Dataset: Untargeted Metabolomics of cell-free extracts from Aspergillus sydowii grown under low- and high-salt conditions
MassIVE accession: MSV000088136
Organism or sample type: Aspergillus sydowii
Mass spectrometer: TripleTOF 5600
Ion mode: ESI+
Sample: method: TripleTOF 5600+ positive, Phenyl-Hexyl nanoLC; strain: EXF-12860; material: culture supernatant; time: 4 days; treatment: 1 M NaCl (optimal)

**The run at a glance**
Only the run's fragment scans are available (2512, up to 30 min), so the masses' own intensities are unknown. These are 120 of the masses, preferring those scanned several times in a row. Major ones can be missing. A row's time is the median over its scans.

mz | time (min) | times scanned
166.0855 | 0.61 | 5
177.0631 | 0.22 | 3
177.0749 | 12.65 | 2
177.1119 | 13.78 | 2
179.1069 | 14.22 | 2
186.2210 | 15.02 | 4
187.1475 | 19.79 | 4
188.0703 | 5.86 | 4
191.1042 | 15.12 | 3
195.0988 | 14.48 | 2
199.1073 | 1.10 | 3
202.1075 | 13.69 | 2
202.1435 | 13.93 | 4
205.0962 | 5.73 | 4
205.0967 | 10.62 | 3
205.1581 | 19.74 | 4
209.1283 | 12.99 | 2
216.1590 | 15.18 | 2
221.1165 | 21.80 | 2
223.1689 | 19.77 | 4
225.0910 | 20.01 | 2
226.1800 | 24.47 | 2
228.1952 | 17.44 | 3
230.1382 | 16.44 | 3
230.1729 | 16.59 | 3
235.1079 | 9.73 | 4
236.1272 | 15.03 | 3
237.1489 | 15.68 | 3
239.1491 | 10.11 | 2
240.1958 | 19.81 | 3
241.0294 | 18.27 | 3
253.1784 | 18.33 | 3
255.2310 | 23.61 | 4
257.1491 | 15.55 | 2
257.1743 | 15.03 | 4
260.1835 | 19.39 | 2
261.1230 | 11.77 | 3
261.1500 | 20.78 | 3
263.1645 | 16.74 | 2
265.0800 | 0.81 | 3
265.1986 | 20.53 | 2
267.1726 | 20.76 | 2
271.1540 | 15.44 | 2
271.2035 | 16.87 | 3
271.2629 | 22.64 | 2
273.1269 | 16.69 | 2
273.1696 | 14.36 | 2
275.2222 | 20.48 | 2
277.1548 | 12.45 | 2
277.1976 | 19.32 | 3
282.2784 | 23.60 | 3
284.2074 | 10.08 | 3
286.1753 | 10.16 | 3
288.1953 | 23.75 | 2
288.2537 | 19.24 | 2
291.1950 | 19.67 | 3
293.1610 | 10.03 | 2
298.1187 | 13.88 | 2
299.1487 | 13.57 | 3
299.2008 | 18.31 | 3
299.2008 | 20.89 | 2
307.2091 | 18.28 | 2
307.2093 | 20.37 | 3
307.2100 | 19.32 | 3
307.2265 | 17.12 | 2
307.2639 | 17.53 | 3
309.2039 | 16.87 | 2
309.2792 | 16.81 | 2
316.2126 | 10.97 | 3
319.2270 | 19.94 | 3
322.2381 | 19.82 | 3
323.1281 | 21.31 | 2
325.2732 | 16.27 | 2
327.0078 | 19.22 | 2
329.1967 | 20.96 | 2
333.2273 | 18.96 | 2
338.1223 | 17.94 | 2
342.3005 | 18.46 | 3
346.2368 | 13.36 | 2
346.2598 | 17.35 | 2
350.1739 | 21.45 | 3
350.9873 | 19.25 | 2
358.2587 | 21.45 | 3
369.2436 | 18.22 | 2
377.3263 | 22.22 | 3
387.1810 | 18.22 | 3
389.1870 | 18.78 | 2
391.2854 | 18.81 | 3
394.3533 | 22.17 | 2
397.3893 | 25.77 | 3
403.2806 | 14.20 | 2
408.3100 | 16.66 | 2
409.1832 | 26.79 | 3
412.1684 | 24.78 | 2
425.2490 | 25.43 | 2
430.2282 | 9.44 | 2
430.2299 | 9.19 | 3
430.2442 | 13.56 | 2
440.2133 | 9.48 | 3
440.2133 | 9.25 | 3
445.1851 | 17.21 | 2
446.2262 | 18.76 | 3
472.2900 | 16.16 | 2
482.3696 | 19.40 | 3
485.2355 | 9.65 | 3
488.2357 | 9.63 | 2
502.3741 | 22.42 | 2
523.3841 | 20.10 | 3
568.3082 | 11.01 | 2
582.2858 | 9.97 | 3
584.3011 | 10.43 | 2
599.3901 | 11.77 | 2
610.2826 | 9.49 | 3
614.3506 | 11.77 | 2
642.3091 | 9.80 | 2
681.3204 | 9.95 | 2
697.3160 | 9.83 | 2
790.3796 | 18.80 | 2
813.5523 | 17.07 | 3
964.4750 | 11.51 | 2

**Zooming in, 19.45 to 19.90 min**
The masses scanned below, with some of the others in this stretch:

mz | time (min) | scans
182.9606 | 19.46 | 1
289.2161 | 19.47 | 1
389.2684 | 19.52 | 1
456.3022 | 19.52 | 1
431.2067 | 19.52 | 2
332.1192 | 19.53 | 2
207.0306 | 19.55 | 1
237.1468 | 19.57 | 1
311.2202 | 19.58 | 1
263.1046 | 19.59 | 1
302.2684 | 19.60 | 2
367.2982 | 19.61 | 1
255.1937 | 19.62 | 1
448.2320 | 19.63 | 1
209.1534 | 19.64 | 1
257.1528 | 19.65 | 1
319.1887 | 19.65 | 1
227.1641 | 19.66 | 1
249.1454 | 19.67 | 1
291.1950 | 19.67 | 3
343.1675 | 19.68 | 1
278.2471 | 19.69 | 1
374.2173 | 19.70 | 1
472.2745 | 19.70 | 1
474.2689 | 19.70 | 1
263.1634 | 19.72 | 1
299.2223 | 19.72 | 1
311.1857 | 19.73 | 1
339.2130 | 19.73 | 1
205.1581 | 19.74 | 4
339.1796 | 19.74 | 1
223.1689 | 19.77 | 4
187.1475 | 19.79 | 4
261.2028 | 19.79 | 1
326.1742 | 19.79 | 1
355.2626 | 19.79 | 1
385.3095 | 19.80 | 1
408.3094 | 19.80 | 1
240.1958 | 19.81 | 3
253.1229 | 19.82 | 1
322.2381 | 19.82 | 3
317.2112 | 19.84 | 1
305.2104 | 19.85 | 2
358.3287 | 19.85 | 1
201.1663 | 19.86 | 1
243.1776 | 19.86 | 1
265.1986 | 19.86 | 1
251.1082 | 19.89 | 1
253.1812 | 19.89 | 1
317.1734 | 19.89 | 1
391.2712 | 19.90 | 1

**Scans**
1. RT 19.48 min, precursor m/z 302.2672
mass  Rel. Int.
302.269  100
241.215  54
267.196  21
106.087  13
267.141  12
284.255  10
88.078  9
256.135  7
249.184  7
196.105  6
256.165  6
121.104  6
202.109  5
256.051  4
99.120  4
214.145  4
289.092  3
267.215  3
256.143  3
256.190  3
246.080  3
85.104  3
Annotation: Tentative composition C17H36NO3+.

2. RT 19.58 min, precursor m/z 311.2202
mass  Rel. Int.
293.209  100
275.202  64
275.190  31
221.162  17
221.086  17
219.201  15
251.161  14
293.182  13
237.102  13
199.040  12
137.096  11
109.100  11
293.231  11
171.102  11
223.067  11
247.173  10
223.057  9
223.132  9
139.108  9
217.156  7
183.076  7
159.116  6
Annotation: C18H31O4+; most likely C18H30O4 as [M+H]+. No structure assigned.
Peak assignments:
  109.100 C8H13+
  137.096 C9H13O+
  159.116 C12H15+
  171.102 C9H15O3+
  223.132 C13H19O3+ loss of C5H12O
  275.202 C18H27O2+ loss of 2 H2O
  293.209 C18H29O3+ loss of H2O

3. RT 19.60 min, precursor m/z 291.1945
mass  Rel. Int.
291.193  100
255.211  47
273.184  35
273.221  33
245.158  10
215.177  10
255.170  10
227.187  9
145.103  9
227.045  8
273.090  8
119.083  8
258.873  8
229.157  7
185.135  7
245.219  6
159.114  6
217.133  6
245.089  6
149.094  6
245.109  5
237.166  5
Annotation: Tentative composition C18H27O3+.

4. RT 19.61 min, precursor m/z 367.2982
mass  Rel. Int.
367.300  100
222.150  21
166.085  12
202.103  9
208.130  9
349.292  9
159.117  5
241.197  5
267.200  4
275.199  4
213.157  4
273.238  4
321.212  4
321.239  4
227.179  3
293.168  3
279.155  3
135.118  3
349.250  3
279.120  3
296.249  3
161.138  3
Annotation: Fragments with one fitting formula: 159.117 C12H15+, 135.118 C10H15+. No formula scored well. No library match.

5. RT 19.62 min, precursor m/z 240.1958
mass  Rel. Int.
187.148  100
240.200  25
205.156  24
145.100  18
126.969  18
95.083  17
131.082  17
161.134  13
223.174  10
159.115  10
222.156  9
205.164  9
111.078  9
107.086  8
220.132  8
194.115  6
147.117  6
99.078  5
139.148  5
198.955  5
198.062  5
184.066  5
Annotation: Composition C14H26NO2+; not identified further. This scan alone may not settle the call.
Peak assignments:
  107.086 C8H11+
  139.148 C10H19+
  145.100 C11H13+
  147.117 C11H15+
  161.134 C12H17+
  187.148 C14H19+ loss of 2 H2O + NH3

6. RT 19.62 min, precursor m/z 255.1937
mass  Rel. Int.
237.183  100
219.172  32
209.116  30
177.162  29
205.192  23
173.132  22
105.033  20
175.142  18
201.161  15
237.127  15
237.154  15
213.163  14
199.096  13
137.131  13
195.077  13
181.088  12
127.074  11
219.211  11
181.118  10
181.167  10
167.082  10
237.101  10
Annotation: Tentative composition C15H27O3+. This scan alone may not settle the call.

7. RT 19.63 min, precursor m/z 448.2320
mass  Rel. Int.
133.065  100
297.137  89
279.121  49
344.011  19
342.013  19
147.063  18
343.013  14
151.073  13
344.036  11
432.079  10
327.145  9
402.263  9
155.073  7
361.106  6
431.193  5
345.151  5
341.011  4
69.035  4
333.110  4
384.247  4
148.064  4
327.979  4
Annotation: Composition C24H34NO7+; not identified further.
Peak assignments:
  69.035 C4H5O+
  133.065 C9H9O+
  279.121 C15H19O5+
  327.145 C16H23O7+
  345.151 C23H21O3+

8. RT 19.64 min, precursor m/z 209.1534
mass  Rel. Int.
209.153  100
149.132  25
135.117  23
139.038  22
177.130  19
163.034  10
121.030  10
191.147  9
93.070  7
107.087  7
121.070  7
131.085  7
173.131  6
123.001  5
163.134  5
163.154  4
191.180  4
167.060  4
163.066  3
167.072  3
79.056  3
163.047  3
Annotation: Tentative composition C13H21O2+.

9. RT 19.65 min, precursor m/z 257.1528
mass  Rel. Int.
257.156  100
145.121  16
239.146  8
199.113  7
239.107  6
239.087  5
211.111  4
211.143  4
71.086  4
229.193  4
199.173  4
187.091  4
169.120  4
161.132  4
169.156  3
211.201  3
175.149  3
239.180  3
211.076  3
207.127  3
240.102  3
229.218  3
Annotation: Tentative composition C17H21O2+.

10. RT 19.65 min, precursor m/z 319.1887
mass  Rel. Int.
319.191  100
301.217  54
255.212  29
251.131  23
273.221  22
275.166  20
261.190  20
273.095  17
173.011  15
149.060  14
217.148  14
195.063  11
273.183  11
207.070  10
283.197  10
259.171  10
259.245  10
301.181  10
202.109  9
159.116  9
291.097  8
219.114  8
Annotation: Precursor loses H2O to 301.181, CH2O2 to 273.183. No formula scored well. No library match.

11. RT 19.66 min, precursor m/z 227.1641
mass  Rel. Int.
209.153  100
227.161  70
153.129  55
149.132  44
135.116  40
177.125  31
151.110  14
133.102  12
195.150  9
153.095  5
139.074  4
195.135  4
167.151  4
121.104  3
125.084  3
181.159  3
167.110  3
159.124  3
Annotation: Precursor loses H2O to 209.153. Tentative formulas, best first: C13H23O3+, score 0.94. Under C13H23O3+: assigned ions: 209.153 C13H21O2+, 153.129 C10H17O+, 149.132 C11H17+, 135.116 C10H15+, 133.102 C10H13+. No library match.

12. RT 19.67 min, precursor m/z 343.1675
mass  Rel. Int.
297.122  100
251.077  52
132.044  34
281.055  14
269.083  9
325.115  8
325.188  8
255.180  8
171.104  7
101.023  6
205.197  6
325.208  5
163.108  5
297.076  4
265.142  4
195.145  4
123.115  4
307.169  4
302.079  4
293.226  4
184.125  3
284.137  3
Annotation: C19H23N2O4+; most likely C19H22N2O4 as [M+H]+. No structure assigned. This scan alone may not settle the call.
Peak assignments:
  101.023 C4H5O3+
  132.044 C8H6NO+
  163.108 C6H15N2O3+
  265.142 C15H21O4+ loss of C4H2N2
  269.083 C16H13O4+ loss of C3H10N2
  297.122 C17H17N2O3+ loss of C2H6O
Possible structures for C19H22N2O4 [M+H]+ (probability):
  CCOC(=O)c1cc(Cc2ccc(N)c(C(=O)OCC)c2)ccc1N 0.27
  CCOC(=O)Nc1ccc(Cc2ccc(NC(=O)OCC)cc2)cc1 0.04
  something else 0.69

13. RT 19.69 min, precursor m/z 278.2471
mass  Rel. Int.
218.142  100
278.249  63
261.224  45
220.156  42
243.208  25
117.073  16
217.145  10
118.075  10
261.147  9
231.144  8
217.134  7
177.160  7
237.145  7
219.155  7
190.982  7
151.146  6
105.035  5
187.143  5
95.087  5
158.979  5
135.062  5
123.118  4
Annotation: Tentative composition C18H32NO+. This scan alone may not settle the call.

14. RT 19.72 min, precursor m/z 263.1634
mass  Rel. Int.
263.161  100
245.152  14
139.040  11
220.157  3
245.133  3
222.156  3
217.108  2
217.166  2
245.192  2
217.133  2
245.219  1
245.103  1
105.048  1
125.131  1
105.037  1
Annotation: Precursor loses H2O to 245.152. Tentative formulas, best first: C16H23O3+, score 0.91. Under C16H23O3+: assigned ions: 245.152 C16H21O2+, 139.040 C7H7O3+. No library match.

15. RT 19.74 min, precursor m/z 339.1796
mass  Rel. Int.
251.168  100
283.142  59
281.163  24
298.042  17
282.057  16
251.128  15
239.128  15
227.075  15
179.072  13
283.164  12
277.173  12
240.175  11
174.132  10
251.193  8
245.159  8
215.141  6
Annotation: Tentative formulas, best first: C19H23N4O2+, score 0.09. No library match.

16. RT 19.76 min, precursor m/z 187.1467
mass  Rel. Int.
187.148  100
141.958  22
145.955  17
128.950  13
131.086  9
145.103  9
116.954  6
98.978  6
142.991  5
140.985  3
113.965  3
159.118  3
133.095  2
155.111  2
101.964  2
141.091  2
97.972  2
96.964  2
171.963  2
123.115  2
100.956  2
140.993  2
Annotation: Tentative composition C14H19+. This ion alone may not settle the call.

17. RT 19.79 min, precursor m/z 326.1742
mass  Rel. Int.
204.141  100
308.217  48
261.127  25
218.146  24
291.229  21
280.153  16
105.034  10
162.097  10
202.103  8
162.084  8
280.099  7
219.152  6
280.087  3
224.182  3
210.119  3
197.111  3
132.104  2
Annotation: Tentative composition C20H24NO3+. This scan alone may not settle the call. Much of the strong signal is not assigned to this ion.

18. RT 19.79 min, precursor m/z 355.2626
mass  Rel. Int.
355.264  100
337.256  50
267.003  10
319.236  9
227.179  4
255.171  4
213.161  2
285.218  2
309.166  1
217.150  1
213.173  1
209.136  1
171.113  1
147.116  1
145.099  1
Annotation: C24H35O2+; most likely C24H34O2 as [M+H]+. No structure assigned. Likely class: Steroids and steroid derivatives.
Peak assignments:
  227.179 C17H23+
  337.256 C24H33O+ loss of H2O
  355.264 precursor

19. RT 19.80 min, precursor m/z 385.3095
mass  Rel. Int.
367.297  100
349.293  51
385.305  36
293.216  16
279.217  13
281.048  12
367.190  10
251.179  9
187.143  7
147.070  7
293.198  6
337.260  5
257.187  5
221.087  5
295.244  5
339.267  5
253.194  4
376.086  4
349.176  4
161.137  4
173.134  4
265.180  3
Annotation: Tentative composition C26H41O2+.
Peak assignments:
  253.194 C19H25+
  295.244 C22H31+ loss of C4H10O2
  339.267 C24H35O+ loss of C2H6O
  367.297 C26H39O+ loss of H2O

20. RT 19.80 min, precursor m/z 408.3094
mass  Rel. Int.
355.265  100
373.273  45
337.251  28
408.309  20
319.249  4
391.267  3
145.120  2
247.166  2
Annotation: C24H42NO4+; most likely C24H38O4 as [M+NH4]+. No structure assigned. Likely class: Steroids and steroid derivatives.
Peak assignments:
  337.251 C24H33O+
  355.265 C24H35O2+ loss of 2 H2O + NH3
  373.273 C24H37O3+ loss of H2O + NH3
  408.309 precursor
Possible structures for C24H38O4 [M+NH4]+ (probability):
  12alpha-hydroxy-3-oxo-5beta-cholan-24-oate, CC(CCC(=O)O)C1CCC2C3CCC4CC(=O)CCC4(C)C3CC(O)C12C 0.28
  7alpha-hydroxy-3-oxo-5beta-cholan-24-oate, CC(CCC(=O)O)C1CCC2C3C(O)CC4CC(=O)CCC4(C)C3CCC12C 0.21
  CC(CCC(=O)O)C1CCC2C3CC(=O)C4CC(O)CCC4(C)C3CCC12C 0.03
  something else 0.48

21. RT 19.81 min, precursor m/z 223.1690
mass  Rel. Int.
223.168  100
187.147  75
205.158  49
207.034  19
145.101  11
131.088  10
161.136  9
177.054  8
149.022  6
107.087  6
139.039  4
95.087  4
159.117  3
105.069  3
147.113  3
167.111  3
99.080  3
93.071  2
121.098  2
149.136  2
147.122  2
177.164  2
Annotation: C14H23O2+; most likely C14H22O2 as [M+H]+. No structure assigned.
Peak assignments:
  95.087 C7H11+
  105.069 C8H9+
  107.087 C8H11+
  145.101 C11H13+
  159.117 C12H15+
  187.147 C14H19+ loss of 2 H2O
  205.158 C14H21O+ loss of H2O
  223.168 precursor

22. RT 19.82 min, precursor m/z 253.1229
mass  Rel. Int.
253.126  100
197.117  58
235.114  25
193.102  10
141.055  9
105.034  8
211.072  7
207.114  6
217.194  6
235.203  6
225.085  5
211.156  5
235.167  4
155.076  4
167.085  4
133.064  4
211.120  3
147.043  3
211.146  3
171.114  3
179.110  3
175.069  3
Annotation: Precursor loses H2O to 235.114, C2H4O2 to 193.102. No formula scored well. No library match.

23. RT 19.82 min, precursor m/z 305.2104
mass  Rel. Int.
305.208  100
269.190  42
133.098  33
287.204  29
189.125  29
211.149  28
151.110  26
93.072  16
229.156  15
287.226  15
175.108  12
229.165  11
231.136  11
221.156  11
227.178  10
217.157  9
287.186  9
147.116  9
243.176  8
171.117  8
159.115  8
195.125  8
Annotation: Composition C19H29O3+; not identified further.

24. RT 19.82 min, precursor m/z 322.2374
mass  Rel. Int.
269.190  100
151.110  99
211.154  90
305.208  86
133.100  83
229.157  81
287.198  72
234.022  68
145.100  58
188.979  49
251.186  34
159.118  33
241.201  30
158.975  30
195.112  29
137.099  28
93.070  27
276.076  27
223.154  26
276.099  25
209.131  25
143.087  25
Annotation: Tentative composition C19H32NO3+.

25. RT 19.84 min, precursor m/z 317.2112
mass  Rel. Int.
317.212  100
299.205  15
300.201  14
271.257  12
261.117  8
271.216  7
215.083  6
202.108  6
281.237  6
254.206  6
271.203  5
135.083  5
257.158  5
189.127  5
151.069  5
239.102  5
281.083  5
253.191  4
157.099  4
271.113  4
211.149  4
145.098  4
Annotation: Tentative composition C20H29O3+.

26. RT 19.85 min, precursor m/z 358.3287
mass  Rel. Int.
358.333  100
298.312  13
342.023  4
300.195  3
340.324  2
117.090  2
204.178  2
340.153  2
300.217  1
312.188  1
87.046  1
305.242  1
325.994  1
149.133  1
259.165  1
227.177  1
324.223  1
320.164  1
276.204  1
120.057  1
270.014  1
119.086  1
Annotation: Tentative composition C21H44NO3+. This scan alone may not settle the call.
Peak assignments:
  117.090 C6H13O2+
  119.086 C9H11+
  149.133 C11H17+
  298.312 C19H40NO+ loss of C2H4O2
  340.324 C21H42NO2+ loss of H2O
  358.333 precursor

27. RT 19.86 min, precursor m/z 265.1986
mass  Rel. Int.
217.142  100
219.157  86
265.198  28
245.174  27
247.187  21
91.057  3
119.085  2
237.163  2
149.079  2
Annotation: Precursor loses H2O to 247.187, C2H6O to 219.157. Tentative formulas, best first: C13H29O5+, score 0.67. Top candidate: [M+H]+ of C13H28O5. Under C13H29O5+: peaks explained: 219.157 C11H23O4+, 217.142 C11H21O4+. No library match.

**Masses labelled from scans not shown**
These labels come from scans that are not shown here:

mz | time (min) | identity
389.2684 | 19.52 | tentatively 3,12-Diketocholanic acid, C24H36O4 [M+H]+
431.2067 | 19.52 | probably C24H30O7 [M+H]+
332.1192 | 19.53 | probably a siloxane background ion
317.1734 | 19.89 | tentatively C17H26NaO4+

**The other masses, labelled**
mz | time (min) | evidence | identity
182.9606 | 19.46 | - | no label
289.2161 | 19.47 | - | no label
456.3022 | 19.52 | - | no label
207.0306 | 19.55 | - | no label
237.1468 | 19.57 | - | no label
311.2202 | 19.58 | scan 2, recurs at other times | probably C18H30O4 [M+H]+ (perhaps background, or a peak's tail)
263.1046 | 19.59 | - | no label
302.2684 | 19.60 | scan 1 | tentatively C17H36NO3+
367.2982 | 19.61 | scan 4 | no label
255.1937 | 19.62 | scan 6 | tentatively C15H27O3+
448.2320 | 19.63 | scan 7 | C24H34NO7+
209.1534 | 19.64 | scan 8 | tentatively C13H21O2+
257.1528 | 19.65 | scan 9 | tentatively C17H21O2+
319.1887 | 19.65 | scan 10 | no label
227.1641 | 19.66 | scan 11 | no label
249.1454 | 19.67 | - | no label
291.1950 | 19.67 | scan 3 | tentatively C18H27O3+
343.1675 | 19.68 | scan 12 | probably C19H22N2O4 [M+H]+
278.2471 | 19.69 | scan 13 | tentatively C18H32NO+
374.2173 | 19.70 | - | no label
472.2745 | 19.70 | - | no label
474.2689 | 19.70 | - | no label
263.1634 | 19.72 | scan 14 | no label
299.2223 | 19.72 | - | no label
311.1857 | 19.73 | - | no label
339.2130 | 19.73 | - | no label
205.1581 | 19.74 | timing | probably [M+H-H2O]+ of the molecule that gives 223.1689 (C14H22O2)
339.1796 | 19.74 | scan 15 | no label
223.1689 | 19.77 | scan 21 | probably C14H22O2 [M+H]+
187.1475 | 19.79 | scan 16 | tentatively C14H19+
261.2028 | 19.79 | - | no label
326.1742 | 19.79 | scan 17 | tentatively C20H24NO3+ (the spectrum may be mixed)
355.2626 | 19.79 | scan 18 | probably C24H34O2 [M+H]+
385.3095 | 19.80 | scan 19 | tentatively C26H41O2+
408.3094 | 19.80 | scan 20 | probably C24H38O4 [M+NH4]+
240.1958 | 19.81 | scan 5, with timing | probably [M+NH4]+ of the molecule that gives 223.1689 (C14H22O2)
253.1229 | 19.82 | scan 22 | no label
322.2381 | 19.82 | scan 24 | tentatively C19H32NO3+
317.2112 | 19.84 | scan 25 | tentatively C20H29O3+
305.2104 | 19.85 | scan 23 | probably C19H29O3+
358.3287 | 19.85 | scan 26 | tentatively C21H44NO3+
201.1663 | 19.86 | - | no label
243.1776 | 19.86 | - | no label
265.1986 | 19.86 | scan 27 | no label
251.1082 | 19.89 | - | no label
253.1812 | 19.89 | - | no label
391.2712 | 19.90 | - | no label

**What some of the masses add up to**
- At 19.77 min, 3 masses probably come from one molecule, C14H22O2: 223.1689 [M+H]+, 240.1958 [M+NH4]+ and 205.1581 [M+H-H2O]+.